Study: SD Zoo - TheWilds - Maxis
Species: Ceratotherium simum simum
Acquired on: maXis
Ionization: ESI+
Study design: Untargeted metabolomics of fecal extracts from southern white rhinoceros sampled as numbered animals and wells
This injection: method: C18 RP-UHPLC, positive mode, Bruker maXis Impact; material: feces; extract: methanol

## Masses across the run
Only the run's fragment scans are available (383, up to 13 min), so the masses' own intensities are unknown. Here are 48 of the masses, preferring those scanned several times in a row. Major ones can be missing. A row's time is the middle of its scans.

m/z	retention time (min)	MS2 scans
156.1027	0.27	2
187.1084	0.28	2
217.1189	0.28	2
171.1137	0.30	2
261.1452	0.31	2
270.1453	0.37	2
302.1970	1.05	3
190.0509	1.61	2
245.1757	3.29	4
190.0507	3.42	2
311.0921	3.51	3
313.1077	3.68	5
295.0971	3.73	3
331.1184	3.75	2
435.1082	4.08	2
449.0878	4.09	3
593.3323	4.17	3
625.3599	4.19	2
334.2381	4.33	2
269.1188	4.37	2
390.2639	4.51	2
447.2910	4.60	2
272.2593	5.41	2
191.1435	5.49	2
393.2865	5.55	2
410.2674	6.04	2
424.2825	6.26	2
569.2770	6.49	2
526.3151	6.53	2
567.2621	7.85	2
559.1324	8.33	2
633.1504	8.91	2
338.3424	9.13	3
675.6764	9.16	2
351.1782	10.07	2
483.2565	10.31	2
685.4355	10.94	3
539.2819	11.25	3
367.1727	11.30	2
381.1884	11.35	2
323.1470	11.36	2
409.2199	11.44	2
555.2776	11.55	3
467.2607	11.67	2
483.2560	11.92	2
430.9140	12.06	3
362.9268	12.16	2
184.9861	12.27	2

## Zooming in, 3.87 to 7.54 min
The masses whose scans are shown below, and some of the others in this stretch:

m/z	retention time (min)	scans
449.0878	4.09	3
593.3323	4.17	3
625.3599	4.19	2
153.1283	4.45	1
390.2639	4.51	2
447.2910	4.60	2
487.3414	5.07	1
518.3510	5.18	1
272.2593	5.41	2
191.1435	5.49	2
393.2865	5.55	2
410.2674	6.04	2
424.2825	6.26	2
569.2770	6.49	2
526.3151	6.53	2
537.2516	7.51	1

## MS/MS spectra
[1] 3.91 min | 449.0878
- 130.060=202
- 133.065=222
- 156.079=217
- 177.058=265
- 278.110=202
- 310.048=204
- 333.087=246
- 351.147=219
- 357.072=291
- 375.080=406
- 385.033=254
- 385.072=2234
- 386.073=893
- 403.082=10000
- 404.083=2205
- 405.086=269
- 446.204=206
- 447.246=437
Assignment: Likely formula C24H16O9 ([M+H]+, ion C24H17O9+).
Assigned peaks:
  m/z 403.082 C23H15O7+ (CH2O2 lost)
  m/z 385.072 C23H13O6+ (CH2O2 + H2O lost)
Ranked candidates for C24H16O9 [M+H]+:
  CC(C(=O)O)c1c(O)cc2c(c1C(=O)O)C1(OC(=O)c3ccccc31)c1ccc(O)cc1O2, p=0.04
  11-O-Demethyl-6-deoxypradinone I, Cc1cc2c(c(O)c1C(=O)O)-c1c(cc3c(c1O)C(=O)c1cc(O)cc(O)c1C3=O)CC2O, p=0.04
  CC(C(=O)O)c1ccc2c(c1C(=O)O)C(=O)OC21c2ccc(O)cc2Oc2cc(O)ccc21, p=0.04
  none of these, p=0.88

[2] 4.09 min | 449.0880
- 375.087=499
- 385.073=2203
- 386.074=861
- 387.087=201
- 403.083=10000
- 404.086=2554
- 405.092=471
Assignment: Likely formula C24H16O9 ([M+H]+, ion C24H17O9+).
Assigned peaks:
  m/z 403.083 C23H15O7+ (CH2O2 lost)
  m/z 385.073 C23H13O6+ (CH2O2 + H2O lost)
  m/z 375.087 C22H15O6+ (C2H2O3 lost)
Ranked candidates for C24H16O9 [M+H]+:
  CC(C(=O)O)c1c(O)cc2c(c1C(=O)O)C1(OC(=O)c3ccccc31)c1ccc(O)cc1O2, p=0.04
  11-O-Demethyl-6-deoxypradinone I, Cc1cc2c(c(O)c1C(=O)O)-c1c(cc3c(c1O)C(=O)c1cc(O)cc(O)c1C3=O)CC2O, p=0.04
  CC(C(=O)O)c1ccc2c(c1C(=O)O)C(=O)OC21c2ccc(O)cc2Oc2cc(O)ccc21, p=0.04
  none of these, p=0.88

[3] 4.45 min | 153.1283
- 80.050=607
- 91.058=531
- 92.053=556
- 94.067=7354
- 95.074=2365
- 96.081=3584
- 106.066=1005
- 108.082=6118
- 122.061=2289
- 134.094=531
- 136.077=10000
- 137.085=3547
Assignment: By mass alone: 108.082 C7H10N+, 94.067 C6H8N+. Formula: undetermined. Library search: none.

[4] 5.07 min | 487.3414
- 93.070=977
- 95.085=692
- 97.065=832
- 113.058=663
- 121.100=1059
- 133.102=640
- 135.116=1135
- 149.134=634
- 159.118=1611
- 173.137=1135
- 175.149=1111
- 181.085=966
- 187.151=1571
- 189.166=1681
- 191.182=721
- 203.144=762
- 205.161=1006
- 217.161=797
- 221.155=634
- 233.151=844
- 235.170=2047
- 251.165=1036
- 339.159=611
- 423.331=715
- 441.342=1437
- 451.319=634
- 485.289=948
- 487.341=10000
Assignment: Likely formula C30H46O5 ([M+H]+, ion C30H47O5+).
Assigned peaks:
  m/z 487.341 C30H47O5+ precursor
  m/z 451.319 C30H43O3+ (2 H2O lost)
  m/z 441.342 C29H45O3+ (CH2O2 lost)
  m/z 423.331 C29H43O2+ (CH2O2 + H2O lost)
  m/z 251.165 C15H23O3+
  m/z 235.170 C15H23O2+
  m/z 221.155 C14H21O2+
  m/z 217.161 C15H21O+
  m/z 205.161 C14H21O+
  m/z 203.144 C14H19O+
  m/z 191.182 C14H23+
  m/z 189.166 C14H21+
  m/z 187.151 C14H19+
  m/z 181.085 C10H13O3+
  m/z 175.149 C13H19+
  m/z 159.118 C12H15+
  m/z 149.134 C11H17+
  m/z 135.116 C10H15+
  m/z 133.102 C10H13+
  m/z 121.100 C9H13+
  m/z 97.065 C6H9O+
  m/z 95.085 C7H11+
  m/z 93.070 C7H9+
Ranked candidates for C30H46O5 [M+H]+:
  CC1(C(=O)O)CCC2(C)CCC3(C)C(=CC(=O)C4C5(C)CC(O)C(O)C(C)(C)C5CCC43C)C2C1, p=0.07
  CC1CCC2(C(=O)O)CCC3(C)C(=CC(=O)C4C5(C)CC(O)C(O)C(C)(C)C5CCC43C)C2C1C, p=0.04
  CC1(C(=O)O)CCC2(C)CCC3(C)C(=CC(=O)C4C5(C)CCC(O)(O)C(C)(C)C5CCC43C)C2C1, p=0.03
  none of these, p=0.86

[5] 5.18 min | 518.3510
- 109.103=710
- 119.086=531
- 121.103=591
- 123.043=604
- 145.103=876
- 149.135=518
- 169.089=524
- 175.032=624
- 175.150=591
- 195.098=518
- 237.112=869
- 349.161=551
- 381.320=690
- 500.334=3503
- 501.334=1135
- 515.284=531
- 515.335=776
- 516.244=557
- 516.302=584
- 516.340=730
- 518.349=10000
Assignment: Ion formula probably C30H48NO6+. This scan alone may not settle the call.

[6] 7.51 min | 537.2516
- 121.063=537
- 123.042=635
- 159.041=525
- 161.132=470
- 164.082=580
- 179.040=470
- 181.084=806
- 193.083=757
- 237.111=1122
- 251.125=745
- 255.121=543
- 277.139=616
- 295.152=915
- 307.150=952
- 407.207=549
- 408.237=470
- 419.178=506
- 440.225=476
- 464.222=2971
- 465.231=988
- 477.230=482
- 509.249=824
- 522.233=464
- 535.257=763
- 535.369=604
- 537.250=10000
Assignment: Likely formula C32H32N4O4 ([M+H]+, ion C32H33N4O4+). This scan alone may not settle the call.
Assigned peaks:
  m/z 537.250 C32H33N4O4+ precursor
  m/z 477.230 C30H29N4O2+ (C2H4O2 lost)
  m/z 465.231 C29H29N4O2+ (C3H4O2 lost)
  m/z 464.222 C31H30NO3+ (CH3N3O lost)
  m/z 440.225 C29H30NO3+ (C3H3N3O lost)
  m/z 408.237 C29H30NO+ (C3H3N3O3 lost)
  m/z 307.150 C24H19+
  m/z 295.152 C23H19+
  m/z 277.139 C18H17N2O+
  m/z 255.121 C20H15+
  m/z 164.082 C8H10N3O+
  m/z 161.132 C12H17+
  m/z 159.041 C5H7N2O4+
  m/z 121.063 C3H9N2O3+
Ranked candidates for C32H32N4O4 [M+H]+:
  C=Cc1c(C)c2cc3nc(cc4[nH]c(cc5nc(cc1[nH]2)C(C)=C5CC)c(C)c4C(=O)O)C(CCC(=O)O)=C3C, p=0.08
  CCC1=C(C)C2=CC3=NC(=CC4=NC(=CC5=NC(=CC1=N2)C(C)=C5)C(C)=C4CCC(=O)O)C(CCC(=O)O)=C3C, p=0.04
  none of these, p=0.88

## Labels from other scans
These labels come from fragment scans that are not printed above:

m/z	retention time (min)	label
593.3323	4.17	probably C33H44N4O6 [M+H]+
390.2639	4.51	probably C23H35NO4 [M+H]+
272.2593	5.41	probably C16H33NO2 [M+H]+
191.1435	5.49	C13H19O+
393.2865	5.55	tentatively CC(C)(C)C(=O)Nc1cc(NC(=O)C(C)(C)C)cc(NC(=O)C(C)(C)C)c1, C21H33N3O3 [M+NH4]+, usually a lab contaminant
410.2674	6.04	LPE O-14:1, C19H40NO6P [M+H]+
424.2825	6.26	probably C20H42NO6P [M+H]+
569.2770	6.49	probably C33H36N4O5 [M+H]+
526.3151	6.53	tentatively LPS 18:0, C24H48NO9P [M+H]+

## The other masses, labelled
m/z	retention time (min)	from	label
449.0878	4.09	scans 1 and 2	probably C24H16O9 [M+H]+
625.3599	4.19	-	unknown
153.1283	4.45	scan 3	unknown
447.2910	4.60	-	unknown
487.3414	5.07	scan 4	probably C30H46O5 [M+H]+
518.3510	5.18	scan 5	tentatively C30H48NO6+
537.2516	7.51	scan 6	probably C32H32N4O4 [M+H]+